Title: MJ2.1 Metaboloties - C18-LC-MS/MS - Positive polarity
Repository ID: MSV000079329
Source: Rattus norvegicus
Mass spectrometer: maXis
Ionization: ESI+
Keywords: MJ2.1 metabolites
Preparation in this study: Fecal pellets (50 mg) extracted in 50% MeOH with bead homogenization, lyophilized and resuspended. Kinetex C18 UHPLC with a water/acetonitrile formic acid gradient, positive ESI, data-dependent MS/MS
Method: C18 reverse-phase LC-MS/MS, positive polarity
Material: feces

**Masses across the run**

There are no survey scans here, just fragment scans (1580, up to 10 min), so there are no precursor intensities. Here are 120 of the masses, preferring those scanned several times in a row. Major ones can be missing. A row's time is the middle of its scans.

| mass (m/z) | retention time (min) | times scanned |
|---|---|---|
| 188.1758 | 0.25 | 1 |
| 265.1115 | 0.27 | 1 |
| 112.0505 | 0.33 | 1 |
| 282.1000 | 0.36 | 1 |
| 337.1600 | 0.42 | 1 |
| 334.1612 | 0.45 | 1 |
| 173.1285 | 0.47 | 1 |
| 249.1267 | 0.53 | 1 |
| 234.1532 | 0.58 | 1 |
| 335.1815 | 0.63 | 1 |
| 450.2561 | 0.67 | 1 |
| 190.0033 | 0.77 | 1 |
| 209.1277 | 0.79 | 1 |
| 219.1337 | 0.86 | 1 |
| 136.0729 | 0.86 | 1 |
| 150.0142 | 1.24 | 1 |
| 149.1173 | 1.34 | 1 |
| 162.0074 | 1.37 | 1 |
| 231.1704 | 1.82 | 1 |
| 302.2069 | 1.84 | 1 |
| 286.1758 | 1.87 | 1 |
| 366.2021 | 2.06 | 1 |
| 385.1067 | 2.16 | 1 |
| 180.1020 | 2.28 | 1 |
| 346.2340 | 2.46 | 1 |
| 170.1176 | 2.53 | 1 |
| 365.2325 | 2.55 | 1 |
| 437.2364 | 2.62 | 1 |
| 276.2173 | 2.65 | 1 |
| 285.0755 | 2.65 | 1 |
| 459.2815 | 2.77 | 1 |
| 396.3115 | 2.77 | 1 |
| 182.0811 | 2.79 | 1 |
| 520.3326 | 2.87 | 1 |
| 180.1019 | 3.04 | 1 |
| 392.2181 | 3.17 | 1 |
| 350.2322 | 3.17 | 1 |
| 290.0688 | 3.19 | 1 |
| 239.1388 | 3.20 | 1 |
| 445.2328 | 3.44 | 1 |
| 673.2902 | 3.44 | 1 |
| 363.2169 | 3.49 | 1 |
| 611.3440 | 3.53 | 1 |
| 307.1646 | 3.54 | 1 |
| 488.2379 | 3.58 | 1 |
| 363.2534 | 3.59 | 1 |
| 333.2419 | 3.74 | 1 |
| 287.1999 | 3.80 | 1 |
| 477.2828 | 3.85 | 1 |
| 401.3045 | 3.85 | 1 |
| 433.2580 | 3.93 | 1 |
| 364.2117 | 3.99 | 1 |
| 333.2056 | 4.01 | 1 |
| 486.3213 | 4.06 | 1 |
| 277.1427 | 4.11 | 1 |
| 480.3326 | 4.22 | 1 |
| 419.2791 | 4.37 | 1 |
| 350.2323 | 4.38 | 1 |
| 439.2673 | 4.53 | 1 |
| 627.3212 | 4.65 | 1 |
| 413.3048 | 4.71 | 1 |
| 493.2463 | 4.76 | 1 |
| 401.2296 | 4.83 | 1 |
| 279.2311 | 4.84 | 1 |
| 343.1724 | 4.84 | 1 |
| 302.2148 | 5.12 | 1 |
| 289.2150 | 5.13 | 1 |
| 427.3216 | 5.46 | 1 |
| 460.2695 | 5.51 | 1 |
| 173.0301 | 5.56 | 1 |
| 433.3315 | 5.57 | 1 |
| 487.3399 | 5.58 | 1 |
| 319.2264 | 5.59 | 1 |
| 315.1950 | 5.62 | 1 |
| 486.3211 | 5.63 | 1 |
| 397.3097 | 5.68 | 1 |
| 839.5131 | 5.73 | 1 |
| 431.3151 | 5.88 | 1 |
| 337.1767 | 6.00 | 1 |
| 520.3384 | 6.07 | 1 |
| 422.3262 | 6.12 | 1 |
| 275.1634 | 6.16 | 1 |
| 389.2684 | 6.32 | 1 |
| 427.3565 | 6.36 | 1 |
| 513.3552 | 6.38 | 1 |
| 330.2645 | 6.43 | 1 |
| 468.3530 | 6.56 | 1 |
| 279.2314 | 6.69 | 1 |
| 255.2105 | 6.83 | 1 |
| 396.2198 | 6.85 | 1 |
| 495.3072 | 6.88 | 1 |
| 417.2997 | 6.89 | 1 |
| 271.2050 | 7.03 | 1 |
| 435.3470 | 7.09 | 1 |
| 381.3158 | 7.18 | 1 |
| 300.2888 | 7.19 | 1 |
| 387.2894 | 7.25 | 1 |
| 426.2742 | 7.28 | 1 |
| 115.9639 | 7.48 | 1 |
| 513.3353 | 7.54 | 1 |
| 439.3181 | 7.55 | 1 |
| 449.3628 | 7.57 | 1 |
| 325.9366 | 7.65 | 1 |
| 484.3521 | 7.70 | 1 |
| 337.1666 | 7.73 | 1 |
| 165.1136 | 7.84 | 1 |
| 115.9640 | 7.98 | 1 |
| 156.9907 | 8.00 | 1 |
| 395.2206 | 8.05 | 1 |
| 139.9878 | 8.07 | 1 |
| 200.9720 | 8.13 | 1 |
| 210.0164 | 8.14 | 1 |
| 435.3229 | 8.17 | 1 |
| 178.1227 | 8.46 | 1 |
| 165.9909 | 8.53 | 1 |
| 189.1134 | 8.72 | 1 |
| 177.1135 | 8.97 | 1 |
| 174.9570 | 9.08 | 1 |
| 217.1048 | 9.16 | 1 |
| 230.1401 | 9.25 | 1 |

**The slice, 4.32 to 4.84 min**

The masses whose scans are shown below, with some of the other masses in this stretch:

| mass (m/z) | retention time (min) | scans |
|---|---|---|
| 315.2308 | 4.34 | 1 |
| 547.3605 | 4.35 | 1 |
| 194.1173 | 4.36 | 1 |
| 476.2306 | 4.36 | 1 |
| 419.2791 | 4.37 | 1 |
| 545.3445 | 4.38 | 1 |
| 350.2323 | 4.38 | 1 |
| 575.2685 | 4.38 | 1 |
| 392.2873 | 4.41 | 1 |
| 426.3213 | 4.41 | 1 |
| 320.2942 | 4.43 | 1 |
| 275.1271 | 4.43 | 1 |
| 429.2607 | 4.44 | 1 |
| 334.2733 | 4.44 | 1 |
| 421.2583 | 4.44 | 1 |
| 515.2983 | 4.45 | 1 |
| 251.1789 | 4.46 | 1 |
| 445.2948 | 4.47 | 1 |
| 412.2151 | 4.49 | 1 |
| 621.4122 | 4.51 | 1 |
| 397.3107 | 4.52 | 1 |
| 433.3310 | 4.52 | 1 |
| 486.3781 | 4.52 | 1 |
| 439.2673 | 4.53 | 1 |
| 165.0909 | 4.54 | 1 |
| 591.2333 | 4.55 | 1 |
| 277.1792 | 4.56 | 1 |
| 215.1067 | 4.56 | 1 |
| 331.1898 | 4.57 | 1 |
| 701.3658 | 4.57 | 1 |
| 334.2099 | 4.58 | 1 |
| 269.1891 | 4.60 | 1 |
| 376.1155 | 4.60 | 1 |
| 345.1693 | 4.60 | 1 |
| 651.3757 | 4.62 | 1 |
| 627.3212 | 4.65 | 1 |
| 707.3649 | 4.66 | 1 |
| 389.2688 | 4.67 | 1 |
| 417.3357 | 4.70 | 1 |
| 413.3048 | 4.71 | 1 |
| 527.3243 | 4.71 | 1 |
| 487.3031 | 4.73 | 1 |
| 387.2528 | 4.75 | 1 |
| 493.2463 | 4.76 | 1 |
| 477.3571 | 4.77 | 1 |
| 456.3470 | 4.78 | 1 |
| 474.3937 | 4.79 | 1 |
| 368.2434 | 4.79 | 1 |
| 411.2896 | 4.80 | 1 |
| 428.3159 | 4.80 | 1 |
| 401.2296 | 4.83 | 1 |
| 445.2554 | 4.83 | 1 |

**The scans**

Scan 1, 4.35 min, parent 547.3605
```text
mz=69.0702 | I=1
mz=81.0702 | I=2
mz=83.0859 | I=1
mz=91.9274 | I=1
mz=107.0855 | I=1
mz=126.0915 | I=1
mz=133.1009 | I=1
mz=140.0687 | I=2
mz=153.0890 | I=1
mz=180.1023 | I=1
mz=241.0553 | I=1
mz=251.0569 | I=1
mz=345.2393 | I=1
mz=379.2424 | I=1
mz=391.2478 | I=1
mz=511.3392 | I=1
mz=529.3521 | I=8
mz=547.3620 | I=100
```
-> Losses from the precursor: H2O to 529.3521, 2 H2O to 511.3392. Best ion formula, uncertain: C30H52NaO7+. (p = 0.57)

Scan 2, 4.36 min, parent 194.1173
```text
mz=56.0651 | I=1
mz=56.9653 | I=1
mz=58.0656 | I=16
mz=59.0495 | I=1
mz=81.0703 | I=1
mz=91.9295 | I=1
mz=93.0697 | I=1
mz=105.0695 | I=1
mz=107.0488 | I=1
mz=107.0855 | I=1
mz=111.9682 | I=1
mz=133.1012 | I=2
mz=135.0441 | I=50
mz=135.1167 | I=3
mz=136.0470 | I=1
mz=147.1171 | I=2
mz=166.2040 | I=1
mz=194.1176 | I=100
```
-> Losses from the precursor: C3H9N to 135.0441. [M]+ of C11H16NO2; best candidate, uncertain: (4-carboxyphenyl)methyl-trimethylazanium, C[N+](C)(C)Cc1ccc(C(=O)O)cc1. (p = 0.57).
Structure candidates for C11H16NO2 [M]+, most likely first: 0.57 (4-carboxyphenyl)methyl-trimethylazanium, C[N+](C)(C)Cc1ccc(C(=O)O)cc1 | 0.06 (3-carboxyphenyl)methyl-trimethylazanium, C[N+](C)(C)Cc1cccc(C(=O)O)c1 | 0.37 something else

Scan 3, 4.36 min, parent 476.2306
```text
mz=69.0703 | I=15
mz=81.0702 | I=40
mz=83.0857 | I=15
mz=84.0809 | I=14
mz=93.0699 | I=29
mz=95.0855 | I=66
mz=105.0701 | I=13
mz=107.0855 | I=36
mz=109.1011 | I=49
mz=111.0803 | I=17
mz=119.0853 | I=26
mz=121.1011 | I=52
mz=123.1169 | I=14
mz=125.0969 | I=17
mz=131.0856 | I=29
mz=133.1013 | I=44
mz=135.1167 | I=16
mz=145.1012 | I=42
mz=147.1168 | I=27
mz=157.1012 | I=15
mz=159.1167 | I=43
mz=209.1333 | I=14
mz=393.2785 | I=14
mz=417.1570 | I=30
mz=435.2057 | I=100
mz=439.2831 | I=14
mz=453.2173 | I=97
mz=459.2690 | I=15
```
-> Losses from the precursor: C3H9N to 417.1570. Best ion formula, uncertain: C22H38NO8S+. (p = 0.55)

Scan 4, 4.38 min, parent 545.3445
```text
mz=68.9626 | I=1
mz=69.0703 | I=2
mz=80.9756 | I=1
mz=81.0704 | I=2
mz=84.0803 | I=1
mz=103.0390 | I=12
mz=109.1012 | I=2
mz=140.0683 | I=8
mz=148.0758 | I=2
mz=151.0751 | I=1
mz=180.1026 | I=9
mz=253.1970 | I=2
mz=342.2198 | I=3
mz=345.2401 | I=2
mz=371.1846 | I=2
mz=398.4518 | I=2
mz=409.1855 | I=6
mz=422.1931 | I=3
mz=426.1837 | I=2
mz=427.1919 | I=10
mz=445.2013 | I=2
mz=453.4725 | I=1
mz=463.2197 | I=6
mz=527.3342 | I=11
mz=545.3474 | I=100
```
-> Losses from the precursor: H2O to 527.3342. Fragments with one fitting formula: 109.1012 C8H13+, 103.0390 C4H7O3+, 84.0803 C5H10N+, 81.0704 C6H9+, 69.0703 C5H9+. Formula: undetermined. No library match.

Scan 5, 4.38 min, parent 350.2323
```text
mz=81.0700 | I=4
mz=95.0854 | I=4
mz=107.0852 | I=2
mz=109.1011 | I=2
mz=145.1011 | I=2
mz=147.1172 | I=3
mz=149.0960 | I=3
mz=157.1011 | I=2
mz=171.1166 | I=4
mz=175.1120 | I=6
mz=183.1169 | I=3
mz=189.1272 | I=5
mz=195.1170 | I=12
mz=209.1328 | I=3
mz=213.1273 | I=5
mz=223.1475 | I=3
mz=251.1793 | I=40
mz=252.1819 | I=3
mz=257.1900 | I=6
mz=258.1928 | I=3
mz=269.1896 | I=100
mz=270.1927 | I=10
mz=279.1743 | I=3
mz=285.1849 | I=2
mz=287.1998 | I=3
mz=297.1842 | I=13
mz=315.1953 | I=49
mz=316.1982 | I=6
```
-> Losses from the precursor: H2O + NH3 to 315.1953. Tentatively CC(C)(O)c1ccc2c(c1)C(O)CC1C(C)(C(=O)O)CCCC21C or a related isomer (C20H28O4, [M+NH4]+). (p = 0.64).
Structure candidates for C20H28O4 [M+NH4]+, most likely first: 0.28 CC(C)(O)c1ccc2c(c1)C(O)CC1C(C)(C(=O)O)CCCC21C | 0.12 CC(CO)c1ccc2c(c1)C(O)CC1C(C)(C(=O)O)CCCC21C | 0.05 1beta,7beta-Dihydroxydehydroabietic acid, CC(C)c1ccc2c(c1)C(O)CC1C(C)(C(=O)O)CCC(O)C21C | 0.03 CC(C)(O)c1ccc2c(c1)CCC1C(C)(C(=O)O)CCC(O)C21C | 0.03 CC(O)(CO)c1ccc2c(c1)CCC1C(C)(C(=O)O)CCCC21C | 0.49 something else

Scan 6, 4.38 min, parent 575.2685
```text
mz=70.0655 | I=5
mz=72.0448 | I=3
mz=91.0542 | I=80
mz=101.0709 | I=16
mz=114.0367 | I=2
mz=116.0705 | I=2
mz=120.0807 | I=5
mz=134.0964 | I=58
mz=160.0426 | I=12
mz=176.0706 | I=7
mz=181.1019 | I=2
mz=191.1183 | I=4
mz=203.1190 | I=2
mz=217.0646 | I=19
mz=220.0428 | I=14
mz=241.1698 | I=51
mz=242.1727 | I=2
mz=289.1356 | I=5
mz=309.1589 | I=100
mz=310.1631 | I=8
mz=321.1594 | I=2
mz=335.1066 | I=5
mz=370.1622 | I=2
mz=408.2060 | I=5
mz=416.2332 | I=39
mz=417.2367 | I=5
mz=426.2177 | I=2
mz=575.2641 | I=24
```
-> [M+H]+ of C32H38N4O4S, probably CC1(C)SC(C(NC(=O)Cc2ccccc2)C(=O)N(CCNCc2ccccc2)Cc2ccccc2)NC1C(=O)O. (p = 0.75). Class: Carboxylic acids and derivatives.
Structure candidates for C32H38N4O4S [M+H]+, most likely first: 0.75 CC1(C)SC(C(NC(=O)Cc2ccccc2)C(=O)N(CCNCc2ccccc2)Cc2ccccc2)NC1C(=O)O | 0.25 something else

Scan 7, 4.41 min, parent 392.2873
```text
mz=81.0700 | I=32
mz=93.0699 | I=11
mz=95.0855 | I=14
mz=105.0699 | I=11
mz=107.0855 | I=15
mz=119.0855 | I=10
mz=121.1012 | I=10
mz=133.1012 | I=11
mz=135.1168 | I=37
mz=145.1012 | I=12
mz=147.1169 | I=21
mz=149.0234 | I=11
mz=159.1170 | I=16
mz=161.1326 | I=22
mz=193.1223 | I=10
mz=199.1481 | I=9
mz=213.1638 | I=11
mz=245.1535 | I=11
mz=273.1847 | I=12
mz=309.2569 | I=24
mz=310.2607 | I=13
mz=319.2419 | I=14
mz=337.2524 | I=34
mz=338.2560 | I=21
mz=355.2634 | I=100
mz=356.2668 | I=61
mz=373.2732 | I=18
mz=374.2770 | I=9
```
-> Losses from the precursor: 2 H2O to 356.2668, 3 H2O to 338.2560. Ion C24H39O4+, likely [M+H]+ of C24H38O4; structure open. (p = 0.71) Class: Steroids and steroid derivatives. The selected precursor is its M+1 isotope peak.

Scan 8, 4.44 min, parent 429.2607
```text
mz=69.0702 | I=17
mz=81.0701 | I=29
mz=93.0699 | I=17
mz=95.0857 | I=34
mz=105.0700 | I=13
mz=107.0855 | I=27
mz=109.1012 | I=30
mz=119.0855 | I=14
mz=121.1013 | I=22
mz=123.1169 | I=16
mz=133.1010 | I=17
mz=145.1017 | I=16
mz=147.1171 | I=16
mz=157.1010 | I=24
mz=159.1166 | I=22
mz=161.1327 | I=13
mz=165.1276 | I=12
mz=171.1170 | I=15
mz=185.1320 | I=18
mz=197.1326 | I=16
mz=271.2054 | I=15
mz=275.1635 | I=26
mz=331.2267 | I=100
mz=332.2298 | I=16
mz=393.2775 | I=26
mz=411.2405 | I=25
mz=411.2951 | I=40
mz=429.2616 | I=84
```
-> Ion C24H38NaO5+, likely [M+Na]+ of C24H38O5; structure open. (p = 0.74).
Structure candidates for C24H38O5 [M+Na]+, most likely first: 0.18 3beta,7alpha,12alpha-Trihydroxychol-5-en-24-oic Acid, CC(CCC(=O)O)C1CCC2C3C(O)C=C4CC(O)CCC4(C)C3CC(O)C12C | 0.82 something else

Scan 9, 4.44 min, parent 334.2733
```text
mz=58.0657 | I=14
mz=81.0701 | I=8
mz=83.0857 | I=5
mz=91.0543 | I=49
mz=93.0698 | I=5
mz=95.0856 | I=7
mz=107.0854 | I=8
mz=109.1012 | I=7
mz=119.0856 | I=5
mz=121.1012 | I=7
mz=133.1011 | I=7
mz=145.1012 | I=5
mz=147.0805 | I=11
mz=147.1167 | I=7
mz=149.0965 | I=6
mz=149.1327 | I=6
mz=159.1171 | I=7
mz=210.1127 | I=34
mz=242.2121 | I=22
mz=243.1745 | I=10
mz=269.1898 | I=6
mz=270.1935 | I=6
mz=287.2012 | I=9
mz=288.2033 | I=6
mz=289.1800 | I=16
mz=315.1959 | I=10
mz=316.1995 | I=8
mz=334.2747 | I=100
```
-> Ion C21H36NO2+, likely [M]+ of C21H36NO2; structure open. (p = 0.85).
Structure candidates, most likely first: 0.19 C[N+](C)(CCCCCCCCCCCC(=O)O)Cc1ccccc1 as [M]+ (in silico) | 0.04 pregnenolone, CC(=O)C1CCC2C3CC=C4CC(O)CCC4(C)C3CCC12C as [M+NH4]+ | 0.77 something else

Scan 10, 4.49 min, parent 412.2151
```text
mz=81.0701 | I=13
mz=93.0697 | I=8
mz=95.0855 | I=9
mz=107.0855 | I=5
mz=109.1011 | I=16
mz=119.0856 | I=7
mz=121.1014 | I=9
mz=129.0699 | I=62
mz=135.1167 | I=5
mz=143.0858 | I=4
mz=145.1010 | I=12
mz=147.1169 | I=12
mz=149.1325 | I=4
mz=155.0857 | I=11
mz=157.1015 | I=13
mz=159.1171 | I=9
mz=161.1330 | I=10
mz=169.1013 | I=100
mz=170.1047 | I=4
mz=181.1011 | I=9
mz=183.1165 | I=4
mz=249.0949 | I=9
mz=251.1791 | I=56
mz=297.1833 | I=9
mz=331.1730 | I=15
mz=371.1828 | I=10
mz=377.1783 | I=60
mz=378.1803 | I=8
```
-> Losses from the precursor: H2O + NH3 to 377.1783. Ion C21H34NO5S+, likely [M+NH4]+ of C21H30O5S; structure open. (p = 0.77)

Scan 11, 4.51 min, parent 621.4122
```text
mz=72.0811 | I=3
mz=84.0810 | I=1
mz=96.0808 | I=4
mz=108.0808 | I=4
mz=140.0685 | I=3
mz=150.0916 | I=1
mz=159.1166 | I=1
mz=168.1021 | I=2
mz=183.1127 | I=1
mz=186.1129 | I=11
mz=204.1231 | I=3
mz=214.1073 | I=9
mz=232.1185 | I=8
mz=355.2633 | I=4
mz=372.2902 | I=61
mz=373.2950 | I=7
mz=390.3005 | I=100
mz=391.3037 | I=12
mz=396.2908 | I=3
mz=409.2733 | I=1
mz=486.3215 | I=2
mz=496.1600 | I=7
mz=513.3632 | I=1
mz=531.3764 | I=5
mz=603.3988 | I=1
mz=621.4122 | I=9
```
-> Candidate ion formulas, none certain: C34H57N2O8+, score 0.43. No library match.

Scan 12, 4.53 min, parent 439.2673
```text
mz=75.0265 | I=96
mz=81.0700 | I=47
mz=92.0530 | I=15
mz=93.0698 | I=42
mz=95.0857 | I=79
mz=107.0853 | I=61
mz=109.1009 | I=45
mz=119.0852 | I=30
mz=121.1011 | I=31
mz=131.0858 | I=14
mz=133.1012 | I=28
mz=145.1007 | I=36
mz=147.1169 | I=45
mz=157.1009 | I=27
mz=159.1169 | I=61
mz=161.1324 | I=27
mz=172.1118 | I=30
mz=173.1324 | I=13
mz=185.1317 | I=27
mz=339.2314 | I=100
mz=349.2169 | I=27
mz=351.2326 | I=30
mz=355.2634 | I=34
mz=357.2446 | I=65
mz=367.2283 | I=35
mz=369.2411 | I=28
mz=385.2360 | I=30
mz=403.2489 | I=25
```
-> Losses from the precursor: 3 H2O to 385.2360. Fragments with one fitting formula: 159.1169 C12H15+, 109.1009 C8H13+, 107.0853 C8H11+, 95.0857 C7H11+, 81.0700 C6H9+. Formula: undetermined. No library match.

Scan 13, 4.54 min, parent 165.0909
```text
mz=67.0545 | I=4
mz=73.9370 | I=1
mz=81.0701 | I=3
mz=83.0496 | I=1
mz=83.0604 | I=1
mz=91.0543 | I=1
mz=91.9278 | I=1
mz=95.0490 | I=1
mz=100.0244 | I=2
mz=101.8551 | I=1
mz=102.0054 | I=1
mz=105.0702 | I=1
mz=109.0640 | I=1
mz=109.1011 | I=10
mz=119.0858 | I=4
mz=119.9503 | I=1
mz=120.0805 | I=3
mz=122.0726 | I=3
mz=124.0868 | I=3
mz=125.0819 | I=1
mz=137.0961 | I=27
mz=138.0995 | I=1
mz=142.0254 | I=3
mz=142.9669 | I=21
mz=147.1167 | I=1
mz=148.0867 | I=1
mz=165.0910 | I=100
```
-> Losses from the precursor: CO to 137.0961, CH2O2 to 119.0858. Fragments with one fitting formula: 124.0868 C6H10N3+, 120.0805 C8H10N+, 119.0858 C9H11+, 109.1011 C8H13+, 67.0545 C5H7+. Formula: undetermined. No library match.

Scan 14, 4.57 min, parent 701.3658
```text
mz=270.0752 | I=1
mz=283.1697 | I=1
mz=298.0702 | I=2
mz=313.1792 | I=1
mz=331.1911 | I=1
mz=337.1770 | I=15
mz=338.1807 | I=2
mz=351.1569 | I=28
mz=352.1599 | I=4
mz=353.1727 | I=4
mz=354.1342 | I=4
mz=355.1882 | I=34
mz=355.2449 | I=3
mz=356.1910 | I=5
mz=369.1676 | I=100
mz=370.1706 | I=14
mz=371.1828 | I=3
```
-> Best ion formula, uncertain: C40H54NaO9+. (p = 0.60)

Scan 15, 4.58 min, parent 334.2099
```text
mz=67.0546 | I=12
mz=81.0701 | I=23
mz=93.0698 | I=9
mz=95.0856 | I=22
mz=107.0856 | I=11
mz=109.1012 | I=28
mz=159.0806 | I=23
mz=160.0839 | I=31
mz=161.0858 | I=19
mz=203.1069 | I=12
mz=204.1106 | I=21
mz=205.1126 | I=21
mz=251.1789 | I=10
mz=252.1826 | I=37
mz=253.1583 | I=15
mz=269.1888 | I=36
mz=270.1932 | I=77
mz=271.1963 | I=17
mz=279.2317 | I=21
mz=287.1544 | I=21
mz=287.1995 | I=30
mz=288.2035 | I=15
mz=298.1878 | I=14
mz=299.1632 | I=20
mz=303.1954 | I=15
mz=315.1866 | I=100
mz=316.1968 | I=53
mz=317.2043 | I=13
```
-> Losses from the precursor: 2 H2O to 298.1878, CH2O2 to 288.2035, CH2O2 + H2O to 270.1932. Best ion formula, uncertain: C20H29O4+. The selected precursor is its M+1 isotope peak.

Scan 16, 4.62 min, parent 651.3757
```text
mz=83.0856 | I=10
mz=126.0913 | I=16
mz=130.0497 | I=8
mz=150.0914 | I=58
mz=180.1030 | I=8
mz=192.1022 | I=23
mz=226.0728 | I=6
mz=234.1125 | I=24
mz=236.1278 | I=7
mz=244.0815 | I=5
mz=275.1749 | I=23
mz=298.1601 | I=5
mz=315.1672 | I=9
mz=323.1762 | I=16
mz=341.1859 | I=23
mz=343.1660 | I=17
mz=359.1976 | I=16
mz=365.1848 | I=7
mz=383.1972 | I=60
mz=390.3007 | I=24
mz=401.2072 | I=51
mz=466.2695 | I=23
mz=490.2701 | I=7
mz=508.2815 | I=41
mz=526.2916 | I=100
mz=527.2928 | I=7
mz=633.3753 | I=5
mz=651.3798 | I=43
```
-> Fragments with one fitting formula: 130.0497 C5H8NO3+, 83.0856 C6H11+. Formula: undetermined. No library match.

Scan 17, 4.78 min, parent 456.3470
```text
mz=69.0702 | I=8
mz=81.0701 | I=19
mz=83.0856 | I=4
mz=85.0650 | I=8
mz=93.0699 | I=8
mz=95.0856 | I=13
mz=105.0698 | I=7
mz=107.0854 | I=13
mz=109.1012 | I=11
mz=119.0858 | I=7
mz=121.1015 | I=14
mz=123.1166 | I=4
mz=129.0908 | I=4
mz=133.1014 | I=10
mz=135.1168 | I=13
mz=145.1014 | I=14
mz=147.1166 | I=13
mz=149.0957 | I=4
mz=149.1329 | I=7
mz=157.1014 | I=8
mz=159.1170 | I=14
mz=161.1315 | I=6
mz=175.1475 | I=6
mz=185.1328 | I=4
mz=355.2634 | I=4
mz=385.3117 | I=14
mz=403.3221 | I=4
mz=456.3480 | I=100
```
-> Composition C29H46NO3+; not identified further. (p = 0.93)

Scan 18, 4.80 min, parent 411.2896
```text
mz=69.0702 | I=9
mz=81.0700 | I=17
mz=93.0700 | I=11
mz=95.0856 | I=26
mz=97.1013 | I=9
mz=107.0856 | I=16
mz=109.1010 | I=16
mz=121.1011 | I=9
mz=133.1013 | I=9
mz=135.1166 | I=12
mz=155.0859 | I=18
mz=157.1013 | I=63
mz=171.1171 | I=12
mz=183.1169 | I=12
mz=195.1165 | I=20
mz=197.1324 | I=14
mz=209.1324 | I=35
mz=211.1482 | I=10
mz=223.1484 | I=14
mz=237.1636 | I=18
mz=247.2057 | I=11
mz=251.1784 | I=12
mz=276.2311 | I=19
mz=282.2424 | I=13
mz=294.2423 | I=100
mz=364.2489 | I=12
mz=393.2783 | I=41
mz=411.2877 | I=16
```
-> Losses from the precursor: H2O to 393.2783. Composition C27H39O3+; not identified further. (p = 0.96) Class: Steroids and steroid derivatives.

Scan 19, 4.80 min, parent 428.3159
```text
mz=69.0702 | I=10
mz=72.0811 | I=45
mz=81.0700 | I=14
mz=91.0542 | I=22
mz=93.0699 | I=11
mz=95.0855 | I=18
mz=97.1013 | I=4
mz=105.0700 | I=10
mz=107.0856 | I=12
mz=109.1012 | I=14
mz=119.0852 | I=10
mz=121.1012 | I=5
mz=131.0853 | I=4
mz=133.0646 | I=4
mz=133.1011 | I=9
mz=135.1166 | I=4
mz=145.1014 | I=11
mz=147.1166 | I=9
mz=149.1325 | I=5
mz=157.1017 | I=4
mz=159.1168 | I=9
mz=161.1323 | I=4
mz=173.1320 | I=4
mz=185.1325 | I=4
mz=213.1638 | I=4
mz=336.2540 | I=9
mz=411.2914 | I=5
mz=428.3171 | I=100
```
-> Composition C27H42NO3+; not identified further. (p = 1.00)

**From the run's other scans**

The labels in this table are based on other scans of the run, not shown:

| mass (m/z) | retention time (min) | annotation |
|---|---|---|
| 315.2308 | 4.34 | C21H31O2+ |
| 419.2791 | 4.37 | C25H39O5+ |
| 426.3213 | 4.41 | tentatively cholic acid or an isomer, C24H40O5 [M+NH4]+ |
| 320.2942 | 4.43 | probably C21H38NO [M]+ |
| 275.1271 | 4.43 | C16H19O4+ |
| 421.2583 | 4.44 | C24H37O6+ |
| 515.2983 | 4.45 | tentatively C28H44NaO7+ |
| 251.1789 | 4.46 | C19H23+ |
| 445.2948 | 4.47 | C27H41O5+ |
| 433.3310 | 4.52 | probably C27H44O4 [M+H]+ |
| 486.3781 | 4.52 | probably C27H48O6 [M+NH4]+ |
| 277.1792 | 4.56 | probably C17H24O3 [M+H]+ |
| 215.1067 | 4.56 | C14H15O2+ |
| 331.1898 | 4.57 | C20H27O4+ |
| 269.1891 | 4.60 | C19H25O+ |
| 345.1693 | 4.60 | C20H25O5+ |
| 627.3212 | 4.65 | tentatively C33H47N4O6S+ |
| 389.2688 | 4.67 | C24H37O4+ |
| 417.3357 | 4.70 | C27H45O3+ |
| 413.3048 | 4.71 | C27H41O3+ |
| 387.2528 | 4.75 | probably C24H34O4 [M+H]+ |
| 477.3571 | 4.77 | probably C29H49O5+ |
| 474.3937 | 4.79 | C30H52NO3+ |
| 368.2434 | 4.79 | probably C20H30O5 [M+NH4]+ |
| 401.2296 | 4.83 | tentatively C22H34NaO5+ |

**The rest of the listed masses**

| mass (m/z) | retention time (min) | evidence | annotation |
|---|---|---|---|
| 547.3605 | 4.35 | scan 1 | tentatively C30H52NaO7+ |
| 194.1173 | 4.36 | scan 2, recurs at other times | tentatively (4-carboxyphenyl)methyl-trimethylazanium, C11H16NO2 [M]+, usually a lab contaminant (perhaps background, or a peak's tail) |
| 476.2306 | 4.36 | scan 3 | tentatively C22H38NO8S+ |
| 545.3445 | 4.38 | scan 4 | unlabelled |
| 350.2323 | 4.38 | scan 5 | tentatively CC(C)(O)c1ccc2c(c1)C(O)CC1C(C)(C(=O)O)CCCC21C or an isomer, C20H28O4 [M+NH4]+ |
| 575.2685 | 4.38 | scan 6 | likely CC1(C)SC(C(NC(=O)Cc2ccccc2)C(=O)N(CCNCc2ccccc2)Cc2ccccc2)NC1C(=O)O, C32H38N4O4S [M+H]+ |
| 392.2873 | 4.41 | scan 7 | perhaps an isotope peak of C24H39O4+ |
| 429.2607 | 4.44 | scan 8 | probably C24H38O5 [M+Na]+ |
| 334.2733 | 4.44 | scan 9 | probably C21H36NO2 [M]+ |
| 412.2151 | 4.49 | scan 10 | probably C21H30O5S [M+NH4]+ |
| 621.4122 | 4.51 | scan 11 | unlabelled |
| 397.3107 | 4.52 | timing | probably [M+H-2H2O]+ of the molecule that gives 433.3310 (C27H44O4) |
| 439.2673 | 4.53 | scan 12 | unlabelled |
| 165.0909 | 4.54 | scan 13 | unlabelled |
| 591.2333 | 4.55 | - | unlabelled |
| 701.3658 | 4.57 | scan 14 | tentatively C40H54NaO9+ |
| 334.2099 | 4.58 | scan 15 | perhaps an isotope peak of C20H29O4+ |
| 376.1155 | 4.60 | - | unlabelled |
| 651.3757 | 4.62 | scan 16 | unlabelled |
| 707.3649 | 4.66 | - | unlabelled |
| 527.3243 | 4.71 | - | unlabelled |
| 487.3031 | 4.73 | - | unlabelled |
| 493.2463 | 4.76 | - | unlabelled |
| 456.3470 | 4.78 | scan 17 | C29H46NO3+ |
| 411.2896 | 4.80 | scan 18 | C27H39O3+ |
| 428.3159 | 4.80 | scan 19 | C27H42NO3+ |
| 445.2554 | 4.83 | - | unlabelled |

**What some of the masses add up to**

- At 4.52 min, 2 masses probably come from one molecule, C27H44O4: 433.3310 [M+H]+ and 397.3107 [M+H-2H2O]+.